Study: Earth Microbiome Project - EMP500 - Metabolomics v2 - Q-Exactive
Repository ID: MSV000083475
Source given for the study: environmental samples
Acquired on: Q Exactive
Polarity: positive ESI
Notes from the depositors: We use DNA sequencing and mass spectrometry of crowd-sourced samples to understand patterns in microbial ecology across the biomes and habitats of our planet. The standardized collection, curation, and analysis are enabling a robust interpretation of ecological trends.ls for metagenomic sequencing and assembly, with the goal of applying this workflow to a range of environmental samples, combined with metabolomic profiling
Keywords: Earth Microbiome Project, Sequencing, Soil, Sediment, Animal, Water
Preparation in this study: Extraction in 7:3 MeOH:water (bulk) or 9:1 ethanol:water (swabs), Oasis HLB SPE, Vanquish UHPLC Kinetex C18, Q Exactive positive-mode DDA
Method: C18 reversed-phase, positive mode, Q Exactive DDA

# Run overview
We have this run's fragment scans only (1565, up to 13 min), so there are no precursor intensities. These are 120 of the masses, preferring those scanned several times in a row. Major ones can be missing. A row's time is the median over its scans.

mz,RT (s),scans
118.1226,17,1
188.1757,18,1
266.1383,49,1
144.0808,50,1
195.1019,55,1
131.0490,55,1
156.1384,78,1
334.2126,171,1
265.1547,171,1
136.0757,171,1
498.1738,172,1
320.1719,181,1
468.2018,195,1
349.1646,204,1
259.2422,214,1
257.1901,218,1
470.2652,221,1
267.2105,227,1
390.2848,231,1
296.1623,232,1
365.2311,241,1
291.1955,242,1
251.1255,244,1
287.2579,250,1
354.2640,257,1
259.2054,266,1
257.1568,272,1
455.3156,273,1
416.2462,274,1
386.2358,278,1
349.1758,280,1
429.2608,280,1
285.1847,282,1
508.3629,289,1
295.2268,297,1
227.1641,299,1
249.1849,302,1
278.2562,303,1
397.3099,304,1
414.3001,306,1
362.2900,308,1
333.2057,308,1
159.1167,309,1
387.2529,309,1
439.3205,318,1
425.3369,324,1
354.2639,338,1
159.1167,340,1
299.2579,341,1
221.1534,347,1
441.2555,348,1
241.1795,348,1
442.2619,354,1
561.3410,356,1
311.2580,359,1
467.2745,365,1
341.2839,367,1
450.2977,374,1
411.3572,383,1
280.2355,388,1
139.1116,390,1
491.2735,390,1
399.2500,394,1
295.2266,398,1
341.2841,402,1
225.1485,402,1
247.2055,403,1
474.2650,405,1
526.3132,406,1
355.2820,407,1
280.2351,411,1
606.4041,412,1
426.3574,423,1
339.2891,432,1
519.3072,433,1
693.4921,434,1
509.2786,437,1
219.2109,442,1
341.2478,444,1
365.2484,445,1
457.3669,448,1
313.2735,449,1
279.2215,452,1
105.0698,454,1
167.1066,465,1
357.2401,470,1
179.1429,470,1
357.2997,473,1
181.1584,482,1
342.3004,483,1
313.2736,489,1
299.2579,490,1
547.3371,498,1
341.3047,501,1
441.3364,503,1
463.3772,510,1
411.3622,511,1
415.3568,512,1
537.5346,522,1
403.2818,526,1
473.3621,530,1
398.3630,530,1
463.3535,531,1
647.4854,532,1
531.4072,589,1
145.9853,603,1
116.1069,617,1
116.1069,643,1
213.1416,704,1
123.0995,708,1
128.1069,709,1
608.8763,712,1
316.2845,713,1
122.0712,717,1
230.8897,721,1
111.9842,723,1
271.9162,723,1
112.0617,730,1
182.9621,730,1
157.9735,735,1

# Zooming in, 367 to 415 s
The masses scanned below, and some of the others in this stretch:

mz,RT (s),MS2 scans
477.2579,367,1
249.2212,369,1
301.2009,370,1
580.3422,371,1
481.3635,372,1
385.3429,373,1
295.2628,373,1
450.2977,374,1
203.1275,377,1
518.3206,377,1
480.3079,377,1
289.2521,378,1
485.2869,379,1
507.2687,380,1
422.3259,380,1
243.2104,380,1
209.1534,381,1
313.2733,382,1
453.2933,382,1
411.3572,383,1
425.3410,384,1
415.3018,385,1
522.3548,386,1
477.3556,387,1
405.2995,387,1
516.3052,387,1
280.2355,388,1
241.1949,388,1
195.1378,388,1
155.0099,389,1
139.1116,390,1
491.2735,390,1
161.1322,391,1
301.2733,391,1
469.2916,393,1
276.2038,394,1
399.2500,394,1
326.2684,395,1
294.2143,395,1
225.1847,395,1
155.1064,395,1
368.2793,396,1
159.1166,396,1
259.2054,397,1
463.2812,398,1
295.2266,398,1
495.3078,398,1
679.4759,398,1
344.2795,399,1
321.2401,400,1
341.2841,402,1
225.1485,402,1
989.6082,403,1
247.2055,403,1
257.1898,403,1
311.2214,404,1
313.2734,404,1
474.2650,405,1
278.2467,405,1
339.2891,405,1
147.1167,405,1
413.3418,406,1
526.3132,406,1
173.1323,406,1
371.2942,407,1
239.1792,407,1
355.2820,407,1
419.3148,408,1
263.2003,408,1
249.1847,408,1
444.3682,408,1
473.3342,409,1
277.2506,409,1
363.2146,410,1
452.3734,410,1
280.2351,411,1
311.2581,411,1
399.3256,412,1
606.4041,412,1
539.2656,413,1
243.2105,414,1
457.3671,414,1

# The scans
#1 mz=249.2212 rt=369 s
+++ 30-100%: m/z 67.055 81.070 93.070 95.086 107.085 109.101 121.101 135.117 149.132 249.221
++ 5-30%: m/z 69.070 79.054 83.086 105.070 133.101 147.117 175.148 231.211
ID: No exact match. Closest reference: FA 18:4 ([M+H]+ 277.2162), shifted by -27.9949 (-CO). Likely C17H28O, observed as [M+H]+. The link is tentative.
Assigned peaks: 249.221 = C17H29O+ precursor; 231.211 = C17H27+ (loss of H2O); 175.148 = C13H19+ (loss of C4H10O); 149.132 = C11H17+; 109.101 = C8H13+; 107.085 = C8H11+; 105.070 = C8H9+; 95.086 = C7H11+; 93.070 = C7H9+; 83.086 = C6H11+; 81.070 = C6H9+; 79.054 = C6H7+; 69.070 = C5H9+; 67.055 = C5H7+

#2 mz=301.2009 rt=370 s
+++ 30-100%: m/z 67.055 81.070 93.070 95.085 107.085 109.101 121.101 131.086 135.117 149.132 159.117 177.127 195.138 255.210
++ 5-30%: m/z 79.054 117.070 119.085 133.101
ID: Best ion formula, uncertain: C16H29O5+.
Assigned peaks: 195.138 = C12H19O2+; 159.117 = C12H15+; 149.132 = C11H17+; 131.086 = C10H11+; 119.085 = C9H11+; 117.070 = C9H9+; 109.101 = C8H13+; 107.085 = C8H11+; 95.085 = C7H11+; 93.070 = C7H9+; 81.070 = C6H9+; 79.054 = C6H7+; 67.055 = C5H7+

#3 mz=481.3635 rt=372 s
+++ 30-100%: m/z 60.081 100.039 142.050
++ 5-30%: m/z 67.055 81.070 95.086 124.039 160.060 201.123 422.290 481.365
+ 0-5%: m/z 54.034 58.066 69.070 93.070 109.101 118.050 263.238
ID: Mass differences fit C3H9N to 422.290. By mass alone: 160.060 C6H10NO4+, 142.050 C6H8NO3+, 124.039 C6H6NO2+, 100.039 C4H6NO2+, 95.086 C7H11+, 81.070 C6H9+, 67.055 C5H7+, 60.081 C3H10N+.

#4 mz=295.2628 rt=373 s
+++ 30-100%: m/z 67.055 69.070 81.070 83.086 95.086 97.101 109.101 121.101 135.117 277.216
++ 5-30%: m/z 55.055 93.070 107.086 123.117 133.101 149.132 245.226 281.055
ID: The ion is C19H35O2+.
Assigned peaks: 245.226 = C18H29+; 149.132 = C11H17+; 123.117 = C9H15+; 109.101 = C8H13+; 107.086 = C8H11+; 97.101 = C7H13+; 95.086 = C7H11+; 93.070 = C7H9+; 83.086 = C6H11+; 81.070 = C6H9+; 69.070 = C5H9+; 67.055 = C5H7+; 55.055 = C4H7+

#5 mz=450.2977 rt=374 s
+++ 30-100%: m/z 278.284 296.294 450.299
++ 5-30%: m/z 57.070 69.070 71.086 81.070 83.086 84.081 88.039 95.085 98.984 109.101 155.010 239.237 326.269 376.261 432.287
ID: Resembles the [M+H]+ spectrum of LPE O-18:2 (m/z 464.3136); the precursor differs by -CH2. Ion C22H45NO6P+, neutral C22H44NO6P. Likely change: one CH2 fewer (demethylated form or lower homolog). Treat the relationship as a lead only.
Assigned peaks: 450.299 = C22H45NO6P+ precursor; 432.287 = C22H43NO5P+ (loss of H2O); 376.261 = C19H39NO4P+ (loss of C3H6O2); 296.294 = C19H38NO+; 278.284 = C19H36N+; 155.010 = C3H8O5P+; 109.101 = C8H13+; 98.984 = H4O4P+; 95.085 = C7H11+; 84.081 = C5H10N+; 83.086 = C6H11+; 81.070 = C6H9+; 71.086 = C5H11+; 69.070 = C5H9+; 57.070 = C4H9+

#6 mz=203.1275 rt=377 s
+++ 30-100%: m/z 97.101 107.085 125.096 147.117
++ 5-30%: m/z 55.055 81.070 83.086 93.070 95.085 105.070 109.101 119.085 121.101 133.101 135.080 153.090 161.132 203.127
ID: The ion is C10H19O4+.
Assigned peaks: 203.127 = C10H19O4+ precursor; 153.090 = C9H13O2+; 135.080 = C9H11O+; 125.096 = C8H13O+ (loss of C2H6O3); 119.085 = C9H11+; 109.101 = C8H13+ (loss of C2H6O4); 107.085 = C8H11+; 105.070 = C8H9+; 97.101 = C7H13+; 95.085 = C7H11+; 93.070 = C7H9+; 83.086 = C6H11+; 81.070 = C6H9+; 55.055 = C4H7+

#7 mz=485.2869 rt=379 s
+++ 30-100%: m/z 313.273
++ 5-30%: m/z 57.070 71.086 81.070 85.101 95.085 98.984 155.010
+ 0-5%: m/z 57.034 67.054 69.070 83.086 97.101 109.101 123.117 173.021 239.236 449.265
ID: [M+H]+ of C22H45O9P. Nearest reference: LPG 16:0; the fit is partial.
Assigned peaks: 449.265 = C22H42O7P+ (loss of 2 H2O); 313.273 = C19H37O3+; 239.236 = C16H31O+; 173.021 = C3H10O6P+; 155.010 = C3H8O5P+; 109.101 = C8H13+

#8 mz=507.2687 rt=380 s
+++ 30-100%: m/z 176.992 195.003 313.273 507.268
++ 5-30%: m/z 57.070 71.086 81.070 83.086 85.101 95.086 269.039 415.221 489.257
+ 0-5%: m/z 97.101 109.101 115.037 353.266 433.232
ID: Appears at about the same time as scan 7, and the two masses fit one molecule, C22H45O9P, as [M+H]+ there and [M+Na]+ here. [M+Na]+ of LPG 16:0, C22H45O9P.
Assigned peaks: 507.268 = C22H45NaO9P+ precursor; 489.257 = C22H43NaO8P+ (loss of H2O); 415.221 = C19H37NaO6P+ (loss of C3H8O3); 353.266 = C19H38NaO4+; 313.273 = C19H37O3+; 269.039 = C6H15NaO8P+; 195.003 = C3H9NaO6P+; 176.992 = C3H7NaO5P+; 115.037 = C3H8NaO3+; 109.101 = C8H13+; 95.086 = C7H11+; 85.101 = C6H13+; 83.086 = C6H11+; 81.070 = C6H9+; 71.086 = C5H11+; 57.070 = C4H9+

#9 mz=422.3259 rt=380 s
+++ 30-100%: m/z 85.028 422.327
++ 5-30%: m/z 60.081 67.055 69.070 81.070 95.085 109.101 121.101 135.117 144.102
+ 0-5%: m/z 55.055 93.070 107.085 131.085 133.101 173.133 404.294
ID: The ion is C25H44NO4+.
Assigned peaks: 422.327 = C25H44NO4+ precursor; 144.102 = C7H14NO2+; 109.101 = C8H13+; 95.085 = C7H11+; 93.070 = C7H9+; 85.028 = C4H5O2+; 81.070 = C6H9+; 69.070 = C5H9+; 67.055 = C5H7+; 60.081 = C3H10N+

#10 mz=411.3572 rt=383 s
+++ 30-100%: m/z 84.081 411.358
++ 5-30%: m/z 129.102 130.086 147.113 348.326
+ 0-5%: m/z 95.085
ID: Ion C24H47N2O3+, likely [M+H]+ of C24H46N2O3; structure open.
Assigned peaks: 411.358 = C24H47N2O3+ precursor; 348.326 = C23H42NO+ (loss of CH5NO2); 130.086 = C6H12NO2+; 129.102 = C6H13N2O+; 84.081 = C5H10N+

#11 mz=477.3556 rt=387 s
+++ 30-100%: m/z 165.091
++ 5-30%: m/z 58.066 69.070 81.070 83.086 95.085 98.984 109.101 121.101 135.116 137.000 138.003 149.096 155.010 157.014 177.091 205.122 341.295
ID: Ion C29H49O5+, likely [M+H]+ of C29H48O5; structure open. Likely class: Prenol lipids.
Assigned peaks: 205.122 = C13H17O2+; 177.091 = C11H13O2+; 165.091 = C10H13O2+; 149.096 = C10H13O+; 109.101 = C8H13+; 95.085 = C7H11+; 83.086 = C6H11+; 81.070 = C6H9+; 69.070 = C5H9+

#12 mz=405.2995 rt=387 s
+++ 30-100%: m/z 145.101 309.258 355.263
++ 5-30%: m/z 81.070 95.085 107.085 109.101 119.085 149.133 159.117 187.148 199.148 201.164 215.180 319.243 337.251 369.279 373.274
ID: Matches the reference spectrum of methyl (3alpha)-3-hydroxy-12-oxocholan-24-oate. Formula C25H40O4, ion [M+H]+, structure COC(=O)CCC(C)C1CCC2C3CCC4CC(O)CCC4(C)C3CC(=O)C12C.
Assigned peaks: 373.274 = C24H37O3+ (loss of CH4O); 369.279 = C25H37O2+ (loss of 2 H2O); 355.263 = C24H35O2+; 337.251 = C24H33O+; 319.243 = C24H31+; 309.258 = C23H33+; 215.180 = C16H23+; 201.164 = C15H21+; 199.148 = C15H19+; 187.148 = C14H19+; 159.117 = C12H15+; 149.133 = C11H17+; 145.101 = C11H13+; 119.085 = C9H11+; 109.101 = C8H13+; 107.085 = C8H11+; 95.085 = C7H11+; 81.070 = C6H9+

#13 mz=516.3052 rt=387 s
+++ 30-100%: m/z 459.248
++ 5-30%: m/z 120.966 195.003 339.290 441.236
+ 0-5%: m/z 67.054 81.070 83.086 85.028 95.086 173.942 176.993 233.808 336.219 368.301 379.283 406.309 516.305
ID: [M+Na]+ of LPE 19:1, C24H48NO7P.
Assigned peaks: 516.305 = C24H48NNaO7P+ precursor; 459.248 = C21H41NaO7P+ (loss of C3H7N); 441.236 = C21H39NaO6P+ (loss of C3H9NO); 339.290 = C21H39O3+; 195.003 = C3H9NaO6P+; 83.086 = C6H11+

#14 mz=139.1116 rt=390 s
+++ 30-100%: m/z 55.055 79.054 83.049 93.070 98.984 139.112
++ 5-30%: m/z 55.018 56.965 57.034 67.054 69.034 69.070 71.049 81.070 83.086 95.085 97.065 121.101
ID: Ion C9H15O+, likely [M+H]+ of C9H14O; structure open.
Assigned peaks: 139.112 = C9H15O+ precursor; 97.065 = C6H9O+ (loss of C3H6); 95.085 = C7H11+ (loss of C2H4O); 93.070 = C7H9+ (loss of C2H6O); 83.086 = C6H11+ (loss of C3H4O); 83.049 = C5H7O+ (loss of C4H8); 81.070 = C6H9+ (loss of C3H6O); 79.054 = C6H7+ (loss of C3H8O); 71.049 = C4H7O+ (loss of C5H8); 69.070 = C5H9+ (loss of C4H6O); 69.034 = C4H5O+ (loss of C5H10); 67.054 = C5H7+ (loss of C4H8O); 57.034 = C3H5O+ (loss of C6H10); 55.055 = C4H7+ (loss of C5H8O); 55.018 = C3H3O+ (loss of C6H12)
Possible structures for C9H14O [M+H]+ (probability): 2,4-Nonadienal, CCCCC=CC=CC=O, p=0.25; 2-pentylfuran, CCCCCc1ccco1, p=0.09; something else, p=0.66

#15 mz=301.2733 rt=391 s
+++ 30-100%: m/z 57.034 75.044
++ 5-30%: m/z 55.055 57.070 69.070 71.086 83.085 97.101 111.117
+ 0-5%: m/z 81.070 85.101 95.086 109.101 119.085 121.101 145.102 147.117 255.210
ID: Ion C18H37O3+, likely [M+H]+ of C18H36O3; structure open.
Assigned peaks: 111.117 = C8H15+; 97.101 = C7H13+; 85.101 = C6H13+; 83.085 = C6H11+; 81.070 = C6H9+; 75.044 = C3H7O2+; 71.086 = C5H11+; 69.070 = C5H9+; 57.070 = C4H9+; 57.034 = C3H5O+; 55.055 = C4H7+

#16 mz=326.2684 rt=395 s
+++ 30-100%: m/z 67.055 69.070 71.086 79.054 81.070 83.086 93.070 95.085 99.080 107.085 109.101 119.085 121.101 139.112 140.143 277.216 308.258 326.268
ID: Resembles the [M+H]+ spectrum of FA 18:2;O (m/z 297.2424); the precursor differs by +CH3N. Formula C19H35NO3, [M+H]+. The scaffold is a hypothesis.
Assigned peaks: 326.268 = C19H36NO3+ precursor; 308.258 = C19H34NO2+ (loss of H2O); 140.143 = C9H18N+; 139.112 = C9H15O+; 119.085 = C9H11+; 109.101 = C8H13+; 107.085 = C8H11+; 99.080 = C6H11O+; 95.085 = C7H11+; 93.070 = C7H9+; 83.086 = C6H11+; 81.070 = C6H9+; 79.054 = C6H7+; 71.086 = C5H11+; 69.070 = C5H9+; 67.055 = C5H7+

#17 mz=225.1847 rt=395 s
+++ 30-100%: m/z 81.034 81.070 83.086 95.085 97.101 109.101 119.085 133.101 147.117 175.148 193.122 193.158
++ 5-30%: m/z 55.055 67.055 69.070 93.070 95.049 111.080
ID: The ion is C14H25O2+. Likely class: Fatty Acyls.
Assigned peaks: 193.158 = C13H21O+ (loss of CH4O); 175.148 = C13H19+; 119.085 = C9H11+; 111.080 = C7H11O+; 109.101 = C8H13+; 97.101 = C7H13+; 95.085 = C7H11+; 95.049 = C6H7O+; 93.070 = C7H9+; 83.086 = C6H11+; 81.070 = C6H9+; 81.034 = C5H5O+; 69.070 = C5H9+; 67.055 = C5H7+; 55.055 = C4H7+

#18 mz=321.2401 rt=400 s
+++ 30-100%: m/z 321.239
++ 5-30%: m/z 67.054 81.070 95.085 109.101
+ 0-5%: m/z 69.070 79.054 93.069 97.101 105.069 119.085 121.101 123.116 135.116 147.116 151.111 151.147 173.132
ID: The ion is C18H34NaO3+. This ion alone may not settle the call.
Assigned peaks: 321.239 = C18H34NaO3+ precursor; 173.132 = C13H17+; 151.147 = C11H19+; 151.111 = C10H15O+; 123.116 = C9H15+; 119.085 = C9H11+; 109.101 = C8H13+; 105.069 = C8H9+; 97.101 = C7H13+; 95.085 = C7H11+; 93.069 = C7H9+; 81.070 = C6H9+; 79.054 = C6H7+; 69.070 = C5H9+; 67.054 = C5H7+

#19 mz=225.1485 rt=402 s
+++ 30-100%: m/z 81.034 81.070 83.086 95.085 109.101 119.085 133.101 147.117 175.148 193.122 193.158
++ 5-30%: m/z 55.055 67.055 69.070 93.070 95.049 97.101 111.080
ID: Ion C13H21O3+, likely [M+H]+ of C13H20O3; structure open.
Assigned peaks: 193.122 = C12H17O2+ (loss of CH4O); 119.085 = C9H11+; 111.080 = C7H11O+; 109.101 = C8H13+; 97.101 = C7H13+; 95.085 = C7H11+; 95.049 = C6H7O+; 93.070 = C7H9+; 83.086 = C6H11+; 81.070 = C6H9+; 81.034 = C5H5O+; 69.070 = C5H9+; 67.055 = C5H7+; 55.055 = C4H7+
Possible structures for C13H20O3 [M+H]+ (probability): methyl 8-(furan-2-yl)octanoate, COC(=O)CCCCCCCc1ccco1, p=0.36; Methyl jasmonate, CCC=CCC1C(=O)CCC1CC(=O)OC, p=0.03; something else, p=0.61

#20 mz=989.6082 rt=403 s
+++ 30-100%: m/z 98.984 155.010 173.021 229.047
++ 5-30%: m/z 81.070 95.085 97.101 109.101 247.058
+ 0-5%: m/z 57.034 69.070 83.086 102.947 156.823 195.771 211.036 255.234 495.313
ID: [2M+H]+ of C24H47O8P; a weak lead is CCCCCCCCC=CCCCCCCCC(=O)OCCCOP(=O)(O)OCC(O)CO or something close to it. Likely class: Glycerophospholipids. This ion alone may not settle the call.
Assigned peaks: 247.058 = C6H16O8P+; 229.047 = C6H14O7P+; 211.036 = C6H12O6P+; 173.021 = C3H10O6P+; 155.010 = C3H8O5P+; 109.101 = C8H13+; 98.984 = H4O4P+; 97.101 = C7H13+; 95.085 = C7H11+; 83.086 = C6H11+; 81.070 = C6H9+; 69.070 = C5H9+

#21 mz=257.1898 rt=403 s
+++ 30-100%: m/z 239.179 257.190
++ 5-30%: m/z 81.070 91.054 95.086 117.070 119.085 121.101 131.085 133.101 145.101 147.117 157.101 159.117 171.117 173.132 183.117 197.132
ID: Level 3: related to the [M+H-H2O]+ ion of Dehydroepiandrosterone, CC12CCC3C(CC=C4CC(O)CCC43C)C1CCC2=O, with -CH2 (-14.0157 Da). That gives C18H25O+. The link is tentative.
Assigned peaks: 257.190 = C18H25O+ precursor; 239.179 = C18H23+ (loss of H2O); 197.132 = C15H17+ (loss of C3H8O); 183.117 = C14H15+ (loss of C4H10O); 173.132 = C13H17+ (loss of C5H8O); 171.117 = C13H15+ (loss of C5H10O); 159.117 = C12H15+ (loss of C6H10O); 157.101 = C12H13+; 145.101 = C11H13+; 131.085 = C10H11+; 119.085 = C9H11+; 117.070 = C9H9+; 95.086 = C7H11+; 91.054 = C7H7+; 81.070 = C6H9+

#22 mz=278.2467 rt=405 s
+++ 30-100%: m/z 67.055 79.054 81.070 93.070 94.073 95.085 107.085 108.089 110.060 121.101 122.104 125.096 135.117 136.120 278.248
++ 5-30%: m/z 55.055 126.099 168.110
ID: Best ion formula, uncertain: C18H32NO+.
Assigned peaks: 278.248 = C18H32NO+ precursor; 125.096 = C8H13O+; 110.060 = C6H8NO+; 107.085 = C8H11+; 95.085 = C7H11+; 93.070 = C7H9+; 81.070 = C6H9+; 79.054 = C6H7+; 67.055 = C5H7+; 55.055 = C4H7+

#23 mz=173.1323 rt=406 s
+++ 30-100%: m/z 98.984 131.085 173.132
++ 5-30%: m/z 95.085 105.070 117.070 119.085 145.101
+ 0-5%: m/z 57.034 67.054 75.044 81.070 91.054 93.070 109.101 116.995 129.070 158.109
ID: Best ion formula, uncertain: C13H17+.

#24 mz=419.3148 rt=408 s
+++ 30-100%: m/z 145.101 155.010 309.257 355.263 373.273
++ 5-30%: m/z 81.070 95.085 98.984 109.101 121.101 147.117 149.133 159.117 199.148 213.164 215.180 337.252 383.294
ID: Ion C26H43O4+, likely [M+H]+ of C26H42O4; structure open.
Assigned peaks: 383.294 = C26H39O2+ (loss of 2 H2O); 373.273 = C24H37O3+ (loss of C2H6O); 355.263 = C24H35O2+; 337.252 = C24H33O+; 309.257 = C23H33+; 215.180 = C16H23+; 213.164 = C16H21+; 199.148 = C15H19+; 159.117 = C12H15+; 149.133 = C11H17+; 145.101 = C11H13+; 109.101 = C8H13+; 95.085 = C7H11+; 81.070 = C6H9+
Possible structures for C26H42O4 [M+H]+ (probability): CCOC(=O)CCC(C)C1CCC2C3CCC4CC(O)CCC4(C)C3CC(=O)C12C (in silico), p=0.12; COC(=O)CCC(C)C1CCC2C3CCC4CC(OC)CCC4(C)C3CC(=O)C12C, p=0.04; something else, p=0.84

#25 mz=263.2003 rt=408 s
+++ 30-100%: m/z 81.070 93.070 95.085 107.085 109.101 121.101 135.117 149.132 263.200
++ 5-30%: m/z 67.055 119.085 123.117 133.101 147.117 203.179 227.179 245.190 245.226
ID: Level 3: related to the [M+H-H2O]+ ion of 4-hydroxy-6-[2-(2-methyl-1,2,4a,5,6,7,8,8a-octahydronaphthalen-1-yl)ethyl]oxan-2-one, CC1C=CC2CCCCC2C1CCC1CC(O)CC(=O)O1, with -C (-12.0000 Da). Ion formula C17H27O2+. The formula is firmer than the structure.
Assigned peaks: 263.200 = C17H27O2+ precursor; 245.190 = C17H25O+ (loss of H2O); 227.179 = C17H23+ (loss of 2 H2O); 203.179 = C15H23+ (loss of C2H4O2); 149.132 = C11H17+; 123.117 = C9H15+; 119.085 = C9H11+; 109.101 = C8H13+; 107.085 = C8H11+; 95.085 = C7H11+; 93.070 = C7H9+; 81.070 = C6H9+; 67.055 = C5H7+

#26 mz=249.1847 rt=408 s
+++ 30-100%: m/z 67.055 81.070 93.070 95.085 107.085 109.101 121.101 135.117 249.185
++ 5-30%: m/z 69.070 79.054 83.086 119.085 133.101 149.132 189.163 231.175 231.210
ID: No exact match. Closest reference: FA 18:3;O ([M+H-H2O]+ 277.2162), shifted by -28.0313 (-C2H4). Ion formula C16H25O2+. The link is tentative.
Assigned peaks: 249.185 = C16H25O2+ precursor; 231.175 = C16H23O+ (loss of H2O); 149.132 = C11H17+; 119.085 = C9H11+; 109.101 = C8H13+; 107.085 = C8H11+; 95.085 = C7H11+; 93.070 = C7H9+; 83.086 = C6H11+; 81.070 = C6H9+; 79.054 = C6H7+; 69.070 = C5H9+; 67.055 = C5H7+

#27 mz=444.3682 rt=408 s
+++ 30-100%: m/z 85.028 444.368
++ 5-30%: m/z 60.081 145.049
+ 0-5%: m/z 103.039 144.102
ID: Level 3: CAR 18:0;O | C25H49NO5 | [M+H]+.
Assigned peaks: 444.368 = C25H50NO5+ precursor; 145.049 = C6H9O4+; 85.028 = C4H5O2+; 60.081 = C3H10N+

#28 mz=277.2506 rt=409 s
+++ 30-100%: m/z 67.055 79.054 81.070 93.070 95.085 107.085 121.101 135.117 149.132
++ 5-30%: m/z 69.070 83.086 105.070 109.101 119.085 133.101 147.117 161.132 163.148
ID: By mass alone: 163.148 C12H19+, 161.132 C12H17+, 149.132 C11H17+, 119.085 C9H11+, 109.101 C8H13+, 107.085 C8H11+, 105.070 C8H9+, 95.085 C7H11+, 93.070 C7H9+, 83.086 C6H11+, 69.070 C5H9+, 67.055 C5H7+.

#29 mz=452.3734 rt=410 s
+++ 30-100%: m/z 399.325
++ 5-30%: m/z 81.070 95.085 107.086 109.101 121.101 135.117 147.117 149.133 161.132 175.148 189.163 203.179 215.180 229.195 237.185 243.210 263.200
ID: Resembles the [M+NH4]+ spectrum of ChenoDeoxyCholic acid (CC(CCC(=O)O)C1CCC2C3C(O)CC4CC(O)CCC4(C)C3CCC12C, m/z 410.3265); the precursor differs by +C3H6. So [M+NH4]+ of C27H46O4. The scaffold is a hypothesis.
Assigned peaks: 399.325 = C27H43O2+ (loss of 2 H2O + NH3); 263.200 = C17H27O2+; 243.210 = C18H27+; 237.185 = C15H25O2+; 229.195 = C17H25+; 215.180 = C16H23+; 203.179 = C15H23+; 189.163 = C14H21+; 175.148 = C13H19+; 161.132 = C12H17+; 149.133 = C11H17+; 109.101 = C8H13+; 107.086 = C8H11+; 95.085 = C7H11+; 81.070 = C6H9+

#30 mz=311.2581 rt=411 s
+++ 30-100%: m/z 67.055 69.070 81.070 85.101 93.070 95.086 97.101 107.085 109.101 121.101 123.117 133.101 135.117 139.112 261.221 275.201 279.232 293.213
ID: The ion is C19H35O3+. Possibly formed in the source.
Assigned peaks: 279.232 = C18H31O2+ (loss of CH4O); 261.221 = C18H29O+; 139.112 = C9H15O+; 123.117 = C9H15+; 109.101 = C8H13+; 107.085 = C8H11+; 97.101 = C7H13+; 95.086 = C7H11+; 93.070 = C7H9+; 85.101 = C6H13+; 81.070 = C6H9+; 69.070 = C5H9+; 67.055 = C5H7+

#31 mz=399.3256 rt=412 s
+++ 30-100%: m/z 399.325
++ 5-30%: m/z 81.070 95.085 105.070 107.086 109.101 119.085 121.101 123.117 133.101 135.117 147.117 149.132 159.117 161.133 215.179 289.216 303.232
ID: Level 3: related to the [M+H-2H2O]+ ion of ChenoDeoxyCholic acid, CC(CCC(=O)O)C1CCC2C3C(O)CC4CC(O)CCC4(C)C3CCC12C, with +C3H6 (+42.0470 Da). Ion formula C27H43O2+.
Assigned peaks: 399.325 = C27H43O2+ precursor; 303.232 = C20H31O2+ (loss of C7H12); 289.216 = C19H29O2+; 215.179 = C16H23+; 161.133 = C12H17+; 159.117 = C12H15+; 149.132 = C11H17+; 123.117 = C9H15+; 119.085 = C9H11+; 109.101 = C8H13+; 107.086 = C8H11+; 105.070 = C8H9+; 95.085 = C7H11+; 81.070 = C6H9+

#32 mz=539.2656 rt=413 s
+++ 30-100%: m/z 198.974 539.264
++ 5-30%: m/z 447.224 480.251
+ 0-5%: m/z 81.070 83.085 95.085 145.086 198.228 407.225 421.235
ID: By mass alone: 145.086 C7H13O3+, 95.085 C7H11+.

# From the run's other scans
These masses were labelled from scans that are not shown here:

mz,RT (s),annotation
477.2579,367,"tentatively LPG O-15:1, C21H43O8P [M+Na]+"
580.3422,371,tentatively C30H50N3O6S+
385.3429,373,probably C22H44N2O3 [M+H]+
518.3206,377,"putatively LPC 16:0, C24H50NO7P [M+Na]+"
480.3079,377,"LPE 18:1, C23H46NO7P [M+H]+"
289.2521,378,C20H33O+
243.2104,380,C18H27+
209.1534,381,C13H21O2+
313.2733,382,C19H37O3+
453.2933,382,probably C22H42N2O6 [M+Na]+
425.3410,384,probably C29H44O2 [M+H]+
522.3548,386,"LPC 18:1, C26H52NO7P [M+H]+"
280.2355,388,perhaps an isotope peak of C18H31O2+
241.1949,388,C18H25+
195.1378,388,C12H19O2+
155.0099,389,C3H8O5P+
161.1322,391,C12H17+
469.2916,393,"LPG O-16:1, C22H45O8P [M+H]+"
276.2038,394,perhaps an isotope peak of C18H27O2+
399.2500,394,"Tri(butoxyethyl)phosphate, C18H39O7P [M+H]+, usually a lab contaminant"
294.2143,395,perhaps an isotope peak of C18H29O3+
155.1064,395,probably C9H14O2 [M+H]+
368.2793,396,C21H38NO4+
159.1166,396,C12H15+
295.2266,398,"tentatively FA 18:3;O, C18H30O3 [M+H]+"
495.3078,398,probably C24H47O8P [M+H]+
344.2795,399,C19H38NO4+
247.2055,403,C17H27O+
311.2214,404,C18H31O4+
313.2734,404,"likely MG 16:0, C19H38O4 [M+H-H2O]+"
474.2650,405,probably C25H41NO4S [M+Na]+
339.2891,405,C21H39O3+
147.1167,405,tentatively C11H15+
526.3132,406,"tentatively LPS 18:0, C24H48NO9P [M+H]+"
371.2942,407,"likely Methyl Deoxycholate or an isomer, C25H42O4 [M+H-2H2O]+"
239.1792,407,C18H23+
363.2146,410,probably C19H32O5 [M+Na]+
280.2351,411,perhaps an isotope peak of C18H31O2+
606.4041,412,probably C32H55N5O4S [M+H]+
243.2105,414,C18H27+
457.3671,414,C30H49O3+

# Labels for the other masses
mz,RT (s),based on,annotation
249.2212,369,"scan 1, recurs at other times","probably C17H28O [M+H]+ (perhaps background, or a peak's tail)"
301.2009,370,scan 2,tentatively C16H29O5+
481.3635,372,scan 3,unknown
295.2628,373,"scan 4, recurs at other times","C19H35O2+ (perhaps background, or a peak's tail)"
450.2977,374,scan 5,probably C22H44NO6P [M+H]+
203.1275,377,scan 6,C10H19O4+
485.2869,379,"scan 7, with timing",probably [M+H]+ of the molecule that gives 507.2687 (LPG 16:0)
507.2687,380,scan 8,"LPG 16:0, C22H45O9P [M+Na]+"
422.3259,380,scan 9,C25H44NO4+
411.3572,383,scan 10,probably C24H46N2O3 [M+H]+
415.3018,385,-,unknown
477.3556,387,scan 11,probably C29H48O5 [M+H]+
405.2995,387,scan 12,"putatively methyl (3alpha)-3-hydroxy-12-oxocholan-24-oate, C25H40O4 [M+H]+"
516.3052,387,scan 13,"LPE 19:1, C24H48NO7P [M+Na]+"
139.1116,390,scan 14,probably C9H14O [M+H]+
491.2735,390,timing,probably [M+Na]+ of the molecule that gives 469.2916 (LPG O-16:1)
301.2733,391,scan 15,probably C18H36O3 [M+H]+
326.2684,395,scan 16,probably C19H35NO3 [M+H]+
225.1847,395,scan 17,C14H25O2+
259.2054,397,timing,probably [M+H-2H2O]+ of the molecule that gives 295.2266 (tentatively FA 18:3;O)
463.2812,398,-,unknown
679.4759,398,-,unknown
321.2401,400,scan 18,probably C18H34NaO3+
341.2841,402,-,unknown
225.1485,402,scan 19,probably C13H20O3 [M+H]+
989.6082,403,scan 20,"tentatively CCCCCCCCC=CCCCCCCCC(=O)OCCCOP(=O)(O)OCC(O)CO or an isomer, C24H47O8P [2M+H]+"
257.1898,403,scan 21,C18H25O+
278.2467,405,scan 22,tentatively C18H32NO+
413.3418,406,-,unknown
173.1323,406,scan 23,tentatively C13H17+
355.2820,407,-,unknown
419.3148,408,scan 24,probably C26H42O4 [M+H]+
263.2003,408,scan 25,C17H27O2+
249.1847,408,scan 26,C16H25O2+
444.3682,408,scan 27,"CAR 18:0;O, C25H49NO5 [M+H]+"
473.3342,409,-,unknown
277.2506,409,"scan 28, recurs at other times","unknown (perhaps background, or a peak's tail)"
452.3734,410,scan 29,probably C27H46O4 [M+NH4]+
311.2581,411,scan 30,C19H35O3+
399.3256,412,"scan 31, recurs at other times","C27H43O2+ (perhaps background, or a peak's tail)"
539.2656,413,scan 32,unknown

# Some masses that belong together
- At 380 s, 2 masses probably come from one molecule, LPG 16:0 (C22H45O9P): 507.2687 [M+Na]+ and 485.2869 [M+H]+.
- At 393 s, 2 masses probably come from one molecule, LPG O-16:1 (C22H45O8P): 469.2916 [M+H]+ and 491.2735 [M+Na]+.
- At 398 s, 2 masses probably come from one molecule, tentatively FA 18:3;O (C18H30O3): 295.2266 [M+H]+ and 259.2054 [M+H-2H2O]+.